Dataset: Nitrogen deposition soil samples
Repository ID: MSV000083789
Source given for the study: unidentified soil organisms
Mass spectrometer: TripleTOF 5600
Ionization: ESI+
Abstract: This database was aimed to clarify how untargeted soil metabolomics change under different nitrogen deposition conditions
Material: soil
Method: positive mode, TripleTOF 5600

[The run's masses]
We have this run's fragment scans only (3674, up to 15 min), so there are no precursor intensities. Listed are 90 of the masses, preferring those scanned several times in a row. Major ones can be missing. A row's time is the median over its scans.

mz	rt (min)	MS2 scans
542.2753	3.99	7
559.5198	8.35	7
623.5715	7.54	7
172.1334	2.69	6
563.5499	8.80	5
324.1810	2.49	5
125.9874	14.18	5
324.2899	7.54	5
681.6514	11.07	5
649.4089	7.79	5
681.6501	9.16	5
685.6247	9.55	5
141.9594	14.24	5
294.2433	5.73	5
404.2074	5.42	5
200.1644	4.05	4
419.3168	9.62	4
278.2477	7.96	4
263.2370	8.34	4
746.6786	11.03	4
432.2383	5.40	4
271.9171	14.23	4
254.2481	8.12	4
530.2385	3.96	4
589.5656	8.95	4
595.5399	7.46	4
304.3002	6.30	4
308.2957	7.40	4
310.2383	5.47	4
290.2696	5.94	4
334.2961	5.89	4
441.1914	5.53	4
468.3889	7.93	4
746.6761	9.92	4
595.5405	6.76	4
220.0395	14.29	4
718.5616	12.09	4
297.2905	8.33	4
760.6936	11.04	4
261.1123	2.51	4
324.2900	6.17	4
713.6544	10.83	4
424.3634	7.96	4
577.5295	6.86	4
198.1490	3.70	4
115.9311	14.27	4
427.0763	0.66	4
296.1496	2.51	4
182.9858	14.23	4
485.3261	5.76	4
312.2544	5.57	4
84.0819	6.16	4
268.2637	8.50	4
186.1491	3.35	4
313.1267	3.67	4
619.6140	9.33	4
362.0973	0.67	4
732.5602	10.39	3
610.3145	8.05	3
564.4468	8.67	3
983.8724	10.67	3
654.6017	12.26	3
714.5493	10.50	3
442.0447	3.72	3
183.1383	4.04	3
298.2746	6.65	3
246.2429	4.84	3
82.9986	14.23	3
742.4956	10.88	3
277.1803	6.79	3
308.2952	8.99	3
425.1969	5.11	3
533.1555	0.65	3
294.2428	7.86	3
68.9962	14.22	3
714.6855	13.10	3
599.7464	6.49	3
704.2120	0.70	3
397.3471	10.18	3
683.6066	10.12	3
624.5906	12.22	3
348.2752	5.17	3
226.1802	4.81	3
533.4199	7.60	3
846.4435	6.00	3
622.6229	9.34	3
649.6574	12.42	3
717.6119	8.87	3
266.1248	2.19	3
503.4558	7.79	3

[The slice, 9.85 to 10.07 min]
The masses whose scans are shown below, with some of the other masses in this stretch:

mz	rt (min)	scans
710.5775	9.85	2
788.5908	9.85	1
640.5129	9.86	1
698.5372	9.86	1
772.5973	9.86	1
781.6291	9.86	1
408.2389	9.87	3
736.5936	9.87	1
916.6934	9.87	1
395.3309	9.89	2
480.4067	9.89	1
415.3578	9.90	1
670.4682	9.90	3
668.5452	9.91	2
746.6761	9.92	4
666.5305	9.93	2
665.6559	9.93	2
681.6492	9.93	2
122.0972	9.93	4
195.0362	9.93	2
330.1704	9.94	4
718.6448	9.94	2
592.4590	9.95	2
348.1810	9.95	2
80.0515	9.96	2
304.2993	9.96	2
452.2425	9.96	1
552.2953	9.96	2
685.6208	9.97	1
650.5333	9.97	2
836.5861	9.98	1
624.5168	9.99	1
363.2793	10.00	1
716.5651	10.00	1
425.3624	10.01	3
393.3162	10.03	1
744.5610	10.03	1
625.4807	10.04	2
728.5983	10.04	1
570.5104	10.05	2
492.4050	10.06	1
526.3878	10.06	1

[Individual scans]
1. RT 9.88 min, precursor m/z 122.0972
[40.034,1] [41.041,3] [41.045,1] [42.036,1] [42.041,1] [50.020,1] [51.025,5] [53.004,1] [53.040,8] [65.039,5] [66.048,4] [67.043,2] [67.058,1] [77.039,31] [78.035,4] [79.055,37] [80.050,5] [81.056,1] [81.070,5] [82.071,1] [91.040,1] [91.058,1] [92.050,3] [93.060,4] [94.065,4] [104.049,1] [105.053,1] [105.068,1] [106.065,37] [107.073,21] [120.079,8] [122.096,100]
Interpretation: Ion C8H12N+, likely [M+H]+ of C8H11N; structure open. (p = 0.99). Likely class: Pyridines and derivatives.
Ranked candidates for C8H11N [M+H]+: 28% 2,4,6-Trimethylpyridine, Cc1cc(C)nc(C)c1; 6% 2,3,6-trimethylpyridine, Cc1ccc(C)c(C)n1; 4% 2,3,5-Trimethylpyridine, Cc1cnc(C)c(C)c1; 62% none of these
Fragment ions: 122.096: precursor; 106.065: C7H8N+ (CH4 lost); 94.065: C6H8N+ (C2H4 lost); 92.050: C6H6N+ (C2H6 lost); 81.070: C6H9+ (C2H3N lost); 80.050: C5H6N+ (C3H6 lost); 79.055: C6H7+ (C2H5N lost); 78.035: C5H4N+ (C3H8 lost); 77.039: C6H5+ (C2H7N lost); 65.039: C5H5+ (C3H7N lost); 53.040: C4H5+ (C4H7N lost)

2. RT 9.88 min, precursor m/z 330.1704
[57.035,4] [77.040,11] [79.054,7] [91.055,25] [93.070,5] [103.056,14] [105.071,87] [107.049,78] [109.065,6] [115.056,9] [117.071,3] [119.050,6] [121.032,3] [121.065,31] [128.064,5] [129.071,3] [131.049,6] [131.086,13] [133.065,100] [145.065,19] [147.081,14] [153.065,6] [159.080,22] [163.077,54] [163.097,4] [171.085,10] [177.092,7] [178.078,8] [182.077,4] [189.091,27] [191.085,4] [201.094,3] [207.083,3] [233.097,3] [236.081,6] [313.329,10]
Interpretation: C19H20O4, [M+NH4]+: 2,2`-{Methylenebis[(4,1-phenylene)oxymethylene]}bis(oxirane) or an isomer (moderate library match). c1(Cc2ccc(OCC3CO3)cc2)ccc(OCC2CO2)cc1.
Fragment ions: 189.091: C12H13O2+ (C7H11NO2 lost); 163.077: C10H11O2+ (C9H13NO2 lost); 159.080: C11H11O+ (C8H13NO3 lost); 147.081: C10H11O+ (C9H13NO3 lost); 145.065: C10H9O+ (C9H15NO3 lost); 133.065: C9H9O+ (C10H15NO3 lost); 129.071: C10H9+; 121.065: C8H9O+; 117.071: C9H9+; 107.049: C7H7O+; 93.070: C7H9+; 91.055: C7H7+; 79.054: C6H7+

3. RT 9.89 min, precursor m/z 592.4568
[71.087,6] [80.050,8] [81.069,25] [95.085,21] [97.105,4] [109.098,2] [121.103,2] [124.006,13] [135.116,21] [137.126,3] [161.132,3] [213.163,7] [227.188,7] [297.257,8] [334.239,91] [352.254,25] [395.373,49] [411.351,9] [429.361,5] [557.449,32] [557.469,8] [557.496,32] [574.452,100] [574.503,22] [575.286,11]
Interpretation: Ion C32H66NO6S+, likely [M+H]+ of C32H65NO6S; structure open. This scan alone may not settle the call. (p = 0.81).
Ranked candidates for C32H65NO6S [M+H]+: 29% CC(C)CCCCCCCCCCCC(O)C(CS(=O)(=O)O)NC(=O)C(O)CCCCCCCCCCC(C)C; 7% CCCCCCCCCCCCCCC(O)C(CS(=O)(=O)O)NC(=O)C(O)CCCCCCCCCCCCC; 64% none of these
Fragment ions: 574.452: C32H64NO5S+ (H2O lost); 429.361: C25H49O5+ (C7H17NOS lost); 411.351: C25H47O4+; 395.373: C26H51S+ (C6H15NO6 lost); 352.254: C17H38NO4S+; 334.239: C17H36NO3S+; 297.257: C22H33+; 213.163: C16H21+; 124.006: C2H6NO3S+; 95.085: C7H11+; 81.069: C6H9+; 80.050: C5H6N+; 71.087: C5H11+

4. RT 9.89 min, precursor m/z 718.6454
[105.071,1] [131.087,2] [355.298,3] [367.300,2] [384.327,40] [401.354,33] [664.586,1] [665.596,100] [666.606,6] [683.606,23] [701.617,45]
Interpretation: Ion C44H84N3O4+, likely [M+NH4]+ of C44H80N2O4; structure open. (p = 0.72).
Fragment ions: 701.617: C44H81N2O4+ (NH3 lost); 683.606: C44H79N2O3+ (H2O + NH3 lost); 665.596: C44H77N2O2+ (2 H2O + NH3 lost); 401.354: C26H45N2O+

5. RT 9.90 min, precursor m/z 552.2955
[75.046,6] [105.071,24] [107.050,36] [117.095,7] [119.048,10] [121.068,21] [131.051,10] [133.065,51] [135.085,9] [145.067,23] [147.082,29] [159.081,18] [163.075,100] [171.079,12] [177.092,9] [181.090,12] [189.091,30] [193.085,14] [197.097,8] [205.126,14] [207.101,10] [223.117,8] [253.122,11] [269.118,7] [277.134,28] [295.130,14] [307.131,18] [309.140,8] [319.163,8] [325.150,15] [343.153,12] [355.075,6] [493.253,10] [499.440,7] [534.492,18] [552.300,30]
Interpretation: Tentative composition C32H42NO7+. (p = 0.80).
Fragment ions: 552.300: precursor; 343.153: C20H23O5+; 307.131: C20H19O3+; 269.118: C17H17O3+; 253.122: C17H17O2+; 223.117: C9H19O6+; 207.101: C12H15O3+; 197.097: C14H13O+; 193.085: C11H13O3+; 189.091: C12H13O2+; 177.092: C11H13O2+; 171.079: C12H11O+; 163.075: C10H11O2+; 159.081: C11H11O+; 147.082: C10H11O+; 145.067: C10H9O+; 133.065: C9H9O+; 131.051: C9H7O+; 119.048: C8H7O+; 107.050: C7H7O+; 105.071: C8H9+

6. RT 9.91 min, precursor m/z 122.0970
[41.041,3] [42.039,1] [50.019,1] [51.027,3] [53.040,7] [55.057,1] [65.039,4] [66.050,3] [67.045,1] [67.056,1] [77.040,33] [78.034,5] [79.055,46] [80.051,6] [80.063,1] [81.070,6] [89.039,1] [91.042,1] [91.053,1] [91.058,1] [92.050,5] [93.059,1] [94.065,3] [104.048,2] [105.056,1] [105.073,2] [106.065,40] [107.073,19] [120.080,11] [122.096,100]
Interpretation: Ion C8H12N+, likely [M+H]+ of C8H11N; structure open. (p = 0.99). Likely class: Pyridines and derivatives.
Ranked candidates for C8H11N [M+H]+: 28% 2,4,6-Trimethylpyridine, Cc1cc(C)nc(C)c1; 6% 2,3,6-trimethylpyridine, Cc1ccc(C)c(C)n1; 4% 2,3,5-Trimethylpyridine, Cc1cnc(C)c(C)c1; 62% none of these
Fragment ions: 122.096: precursor; 106.065: C7H8N+ (CH4 lost); 94.065: C6H8N+ (C2H4 lost); 92.050: C6H6N+ (C2H6 lost); 81.070: C6H9+ (C2H3N lost); 80.051: C5H6N+ (C3H6 lost); 79.055: C6H7+ (C2H5N lost); 78.034: C5H4N+ (C3H8 lost); 77.040: C6H5+ (C2H7N lost); 65.039: C5H5+ (C3H7N lost); 53.040: C4H5+ (C4H7N lost)

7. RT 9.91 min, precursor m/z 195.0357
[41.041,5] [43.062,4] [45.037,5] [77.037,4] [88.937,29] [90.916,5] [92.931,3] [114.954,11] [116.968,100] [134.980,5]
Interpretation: Reads as inorganic or metal-containing ion. (p = 0.80)

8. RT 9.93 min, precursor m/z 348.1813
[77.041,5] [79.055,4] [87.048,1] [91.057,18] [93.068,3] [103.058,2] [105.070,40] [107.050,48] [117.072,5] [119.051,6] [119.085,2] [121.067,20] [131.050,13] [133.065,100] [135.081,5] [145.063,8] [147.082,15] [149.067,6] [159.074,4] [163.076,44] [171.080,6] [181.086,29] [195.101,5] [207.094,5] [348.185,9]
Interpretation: Ion C19H26NO5+, likely [M+NH4]+ of C19H22O5; structure open. (p = 0.74).
Ranked candidates for C19H22O5 [M+NH4]+: 13% OCC(O)COc1ccc(Cc2ccc(OCC3CO3)cc2)cc1; 6% OCC(O)COc1ccccc1Cc1ccccc1OCC1CO1; 5% OCC(O)COc1ccccc1Cc1ccc(OCC2CO2)cc1; 76% none of these
Fragment ions: 348.185: precursor; 195.101: C11H15O3+ (C8H11NO2 lost); 181.086: C10H13O3+ (C9H13NO2 lost); 171.080: C12H11O+ (C7H15NO4 lost); 163.076: C10H11O2+ (C9H15NO3 lost); 147.082: C10H11O+; 135.081: C9H11O+; 133.065: C9H9O+; 131.050: C9H7O+; 121.067: C8H9O+; 107.050: C7H7O+; 105.070: C8H9+; 79.055: C6H7+

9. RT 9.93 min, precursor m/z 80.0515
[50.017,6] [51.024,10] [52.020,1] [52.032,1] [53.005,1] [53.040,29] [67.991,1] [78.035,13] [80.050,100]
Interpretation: The ion is C5H6N+. (p = 0.91). Likely class: Pyridines and derivatives.
Fragment ions: 80.050: precursor; 53.040: C4H5+ (HCN lost); 51.024: C4H3+ (CH3N lost)

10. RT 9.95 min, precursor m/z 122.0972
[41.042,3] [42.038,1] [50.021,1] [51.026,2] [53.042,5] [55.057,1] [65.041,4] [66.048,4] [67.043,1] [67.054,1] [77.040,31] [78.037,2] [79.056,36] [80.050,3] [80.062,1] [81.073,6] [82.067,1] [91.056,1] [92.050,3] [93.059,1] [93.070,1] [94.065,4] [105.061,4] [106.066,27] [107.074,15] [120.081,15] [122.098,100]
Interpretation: Ion C8H12N+, likely [M+H]+ of C8H11N; structure open. (p = 0.99). Likely class: Pyridines and derivatives.
Ranked candidates for C8H11N [M+H]+: 28% 2,4,6-Trimethylpyridine, Cc1cc(C)nc(C)c1; 6% 2,3,6-trimethylpyridine, Cc1ccc(C)c(C)n1; 4% 2,3,5-Trimethylpyridine, Cc1cnc(C)c(C)c1; 62% none of these
Fragment ions: 122.098: precursor; 106.066: C7H8N+ (CH4 lost); 94.065: C6H8N+ (C2H4 lost); 92.050: C6H6N+ (C2H6 lost); 80.050: C5H6N+ (C3H6 lost); 79.056: C6H7+ (C2H5N lost); 77.040: C6H5+ (C2H7N lost)

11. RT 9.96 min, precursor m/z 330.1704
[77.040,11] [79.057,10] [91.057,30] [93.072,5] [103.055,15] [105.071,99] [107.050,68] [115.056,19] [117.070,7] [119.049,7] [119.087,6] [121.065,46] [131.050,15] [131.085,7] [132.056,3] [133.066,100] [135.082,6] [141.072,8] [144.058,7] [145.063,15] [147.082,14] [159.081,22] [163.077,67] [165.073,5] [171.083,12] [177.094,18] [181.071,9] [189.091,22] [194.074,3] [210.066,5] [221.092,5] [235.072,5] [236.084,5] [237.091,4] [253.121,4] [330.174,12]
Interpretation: Level 3: C19H20O4 | [M+NH4]+ | 2,2`-{Methylenebis[(4,1-phenylene)oxymethylene]}bis(oxirane) or isomer | c1cc(OCC2CO2)ccc1Cc1ccc(OCC2CO2)cc1.
Fragment ions: 330.174: precursor; 237.091: C16H13O2+; 189.091: C12H13O2+ (C7H11NO2 lost); 163.077: C10H11O2+ (C9H13NO2 lost); 159.081: C11H11O+ (C8H13NO3 lost); 147.082: C10H11O+ (C9H13NO3 lost); 141.072: C11H9+ (C8H15NO4 lost); 133.066: C9H9O+ (C10H15NO3 lost); 121.065: C8H9O+; 117.070: C9H9+; 115.056: C9H7+; 107.050: C7H7O+; 103.055: C8H7+; 77.040: C6H5+

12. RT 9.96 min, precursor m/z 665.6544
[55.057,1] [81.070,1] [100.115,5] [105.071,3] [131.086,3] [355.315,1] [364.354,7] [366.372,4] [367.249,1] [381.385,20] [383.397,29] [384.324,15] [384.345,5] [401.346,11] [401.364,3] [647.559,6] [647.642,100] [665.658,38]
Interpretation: Ion C42H85N2O3+, likely [M+H]+ of C42H84N2O3; structure open. (p = 0.98). Likely class: Fatty Acyls.
Ranked candidates for C42H84N2O3 [M+H]+: 16% CCCCCCCCCCCCCCCCCC(=O)NCCCCCCNC(=O)CCCCCCCCCCC(O)CCCCCC (in silico); 4% CCCCCCCCCCCCCCCCCC(=O)NCCCCCCNC(=O)CC(O)CCCCCCCCCCCCCCC (in silico); 80% none of these
Fragment ions: 665.658: precursor; 647.642: C42H83N2O2+ (H2O lost); 384.345: C23H46NO3+; 381.385: C24H49N2O+; 366.372: C24H48NO+

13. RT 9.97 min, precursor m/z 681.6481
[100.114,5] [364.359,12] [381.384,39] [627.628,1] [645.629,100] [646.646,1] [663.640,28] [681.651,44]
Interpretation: Ion C42H85N2O4+, likely [M+H]+ of C42H84N2O4; structure open. (p = 0.98). Likely class: Fatty Acyls.
Ranked candidates for C42H84N2O4 [M+H]+: 46% CCCCCCC(O)CCCCCCCCCCC(=O)NCCCCCCNC(=O)CCCCCCCCCCC(O)CCCCCC; 5% CCCCCCCCC(O)CCCCCCCCC(=O)NCCCCCCNC(=O)CCCCCCCCC(O)CCCCCCCC; 49% none of these
Fragment ions: 681.651: precursor; 663.640: C42H83N2O3+ (H2O lost); 645.629: C42H81N2O2+ (2 H2O lost); 381.384: C24H49N2O+; 364.359: C24H46NO+

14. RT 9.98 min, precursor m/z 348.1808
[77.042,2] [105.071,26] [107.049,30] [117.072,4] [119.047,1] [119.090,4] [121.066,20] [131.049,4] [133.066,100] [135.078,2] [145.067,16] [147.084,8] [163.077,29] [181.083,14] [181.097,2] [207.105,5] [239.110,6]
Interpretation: Ion C19H26NO5+, likely [M+NH4]+ of C19H22O5; structure open. (p = 0.74).
Ranked candidates for C19H22O5 [M+NH4]+: 13% OCC(O)COc1ccc(Cc2ccc(OCC3CO3)cc2)cc1; 6% OCC(O)COc1ccccc1Cc1ccccc1OCC1CO1; 5% OCC(O)COc1ccccc1Cc1ccc(OCC2CO2)cc1; 76% none of these
Fragment ions: 163.077: C10H11O2+ (C9H15NO3 lost); 145.067: C10H9O+; 133.066: C9H9O+; 131.049: C9H7O+; 121.066: C8H9O+; 117.072: C9H9+; 107.049: C7H7O+; 105.071: C8H9+

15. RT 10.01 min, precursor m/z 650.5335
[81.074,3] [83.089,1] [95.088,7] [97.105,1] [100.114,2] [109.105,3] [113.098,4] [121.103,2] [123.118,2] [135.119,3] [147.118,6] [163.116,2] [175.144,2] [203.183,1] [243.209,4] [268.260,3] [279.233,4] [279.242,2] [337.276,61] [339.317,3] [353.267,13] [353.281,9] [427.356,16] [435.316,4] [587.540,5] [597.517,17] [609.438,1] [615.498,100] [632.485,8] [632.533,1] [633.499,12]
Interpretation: Tentative composition C39H72NO6+. (p = 0.61).
Fragment ions: 615.498: C39H67O5+ (H2O + NH3 lost); 353.281: C25H37O+; 353.267: C21H37O4+; 337.276: C21H37O3+; 279.233: C18H31O2+; 147.118: C11H15+; 113.098: C7H13O+

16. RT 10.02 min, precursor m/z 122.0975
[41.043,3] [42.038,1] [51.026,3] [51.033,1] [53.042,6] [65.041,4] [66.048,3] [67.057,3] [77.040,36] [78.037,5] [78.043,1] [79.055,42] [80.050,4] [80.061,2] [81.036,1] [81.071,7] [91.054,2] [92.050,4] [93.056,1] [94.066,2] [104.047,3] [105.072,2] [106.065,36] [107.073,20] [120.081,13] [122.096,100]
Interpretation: Ion C8H12N+, likely [M+H]+ of C8H11N; structure open. (p = 0.98). Likely class: Pyridines and derivatives.
Ranked candidates for C8H11N [M+H]+: 28% 2,4,6-Trimethylpyridine, Cc1cc(C)nc(C)c1; 6% 2,3,6-trimethylpyridine, Cc1ccc(C)c(C)n1; 4% 2,3,5-Trimethylpyridine, Cc1cnc(C)c(C)c1; 62% none of these
Fragment ions: 122.096: precursor; 106.065: C7H8N+ (CH4 lost); 94.066: C6H8N+ (C2H4 lost); 92.050: C6H6N+ (C2H6 lost); 91.054: C7H7+ (CH5N lost); 81.071: C6H9+ (C2H3N lost); 80.050: C5H6N+ (C3H6 lost); 79.055: C6H7+ (C2H5N lost); 77.040: C6H5+ (C2H7N lost)

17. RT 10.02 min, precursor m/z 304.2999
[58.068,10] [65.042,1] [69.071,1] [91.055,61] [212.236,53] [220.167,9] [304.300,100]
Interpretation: [M]+ of C21H38N: Benzododecinium, CCCCCCCCCCCC[N+](C)(C)Cc1ccccc1, or an isomer much like it. (p = 0.94). Likely class: Benzene and substituted derivatives.
Ranked candidates for C21H38N [M]+: 48% Benzododecinium, CCCCCCCCCCCC[N+](C)(C)Cc1ccccc1; 52% none of these
Fragment ions: 304.300: precursor; 212.236: C14H30N+ (C7H8 lost); 91.055: C7H7+

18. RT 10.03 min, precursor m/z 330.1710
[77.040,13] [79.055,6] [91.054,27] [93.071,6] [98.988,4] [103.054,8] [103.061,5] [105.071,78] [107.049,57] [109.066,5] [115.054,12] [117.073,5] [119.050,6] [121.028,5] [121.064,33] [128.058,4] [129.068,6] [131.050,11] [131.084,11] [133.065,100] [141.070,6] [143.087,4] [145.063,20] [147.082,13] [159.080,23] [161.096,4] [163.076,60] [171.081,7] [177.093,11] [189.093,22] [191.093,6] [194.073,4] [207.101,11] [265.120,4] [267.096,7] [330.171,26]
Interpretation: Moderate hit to 2,2`-{Methylenebis[(4,1-phenylene)oxymethylene]}bis(oxirane), c1cc(OCC2CO2)ccc1Cc1ccc(OCC2CO2)cc1; C19H20O4 as [M+NH4]+. The formula is firmer than the structure.
Fragment ions: 330.171: precursor; 189.093: C12H13O2+ (C7H11NO2 lost); 171.081: C12H11O+ (C7H13NO3 lost); 163.076: C10H11O2+ (C9H13NO2 lost); 159.080: C11H11O+ (C8H13NO3 lost); 147.082: C10H11O+ (C9H13NO3 lost); 143.087: C11H11+ (C8H13NO4 lost); 141.070: C11H9+ (C8H15NO4 lost); 133.065: C9H9O+ (C10H15NO3 lost); 121.064: C8H9O+; 115.054: C9H7+; 107.049: C7H7O+; 103.054: C8H7+; 93.071: C7H9+; 91.054: C7H7+; 79.055: C6H7+; 77.040: C6H5+

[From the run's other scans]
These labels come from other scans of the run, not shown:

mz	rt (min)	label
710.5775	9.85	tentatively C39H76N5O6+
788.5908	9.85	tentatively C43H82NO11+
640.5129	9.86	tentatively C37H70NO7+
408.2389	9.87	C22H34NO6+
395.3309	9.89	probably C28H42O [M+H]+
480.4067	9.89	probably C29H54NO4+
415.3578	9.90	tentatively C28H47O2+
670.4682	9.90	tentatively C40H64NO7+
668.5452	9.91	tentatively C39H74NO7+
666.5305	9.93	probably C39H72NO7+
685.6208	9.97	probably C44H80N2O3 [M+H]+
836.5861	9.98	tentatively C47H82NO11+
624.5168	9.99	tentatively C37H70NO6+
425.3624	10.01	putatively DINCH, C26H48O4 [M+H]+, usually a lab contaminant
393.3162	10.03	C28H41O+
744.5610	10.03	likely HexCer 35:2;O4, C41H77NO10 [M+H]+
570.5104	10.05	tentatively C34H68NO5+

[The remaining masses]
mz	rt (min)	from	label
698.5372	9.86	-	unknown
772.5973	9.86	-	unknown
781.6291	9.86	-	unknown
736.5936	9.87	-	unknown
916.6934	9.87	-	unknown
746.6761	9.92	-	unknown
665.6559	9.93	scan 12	probably C42H84N2O3 [M+H]+
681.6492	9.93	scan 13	probably C42H84N2O4 [M+H]+
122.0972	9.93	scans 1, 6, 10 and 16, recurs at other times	probably C8H11N [M+H]+ (perhaps background, or a peak's tail)
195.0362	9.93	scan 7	probably an inorganic or metal-containing ion
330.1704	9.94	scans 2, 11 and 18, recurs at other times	tentatively 2,2`-{Methylenebis[(4,1-phenylene)oxymethylene]}bis(oxirane) or an isomer, C19H20O4 [M+NH4]+, usually a lab contaminant (perhaps background, or a peak's tail)
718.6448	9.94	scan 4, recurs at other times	probably C44H80N2O4 [M+NH4]+ (perhaps background, or a peak's tail)
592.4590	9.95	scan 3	probably C32H65NO6S [M+H]+
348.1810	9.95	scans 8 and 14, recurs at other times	probably C19H22O5 [M+NH4]+ (perhaps background, or a peak's tail)
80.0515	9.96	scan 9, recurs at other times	C5H6N+ (perhaps background, or a peak's tail)
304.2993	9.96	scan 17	Benzododecinium or an isomer, C21H38N [M]+, usually a lab contaminant
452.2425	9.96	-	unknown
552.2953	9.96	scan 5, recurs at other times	tentatively C32H42NO7+ (perhaps background, or a peak's tail)
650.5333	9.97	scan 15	tentatively C39H72NO6+
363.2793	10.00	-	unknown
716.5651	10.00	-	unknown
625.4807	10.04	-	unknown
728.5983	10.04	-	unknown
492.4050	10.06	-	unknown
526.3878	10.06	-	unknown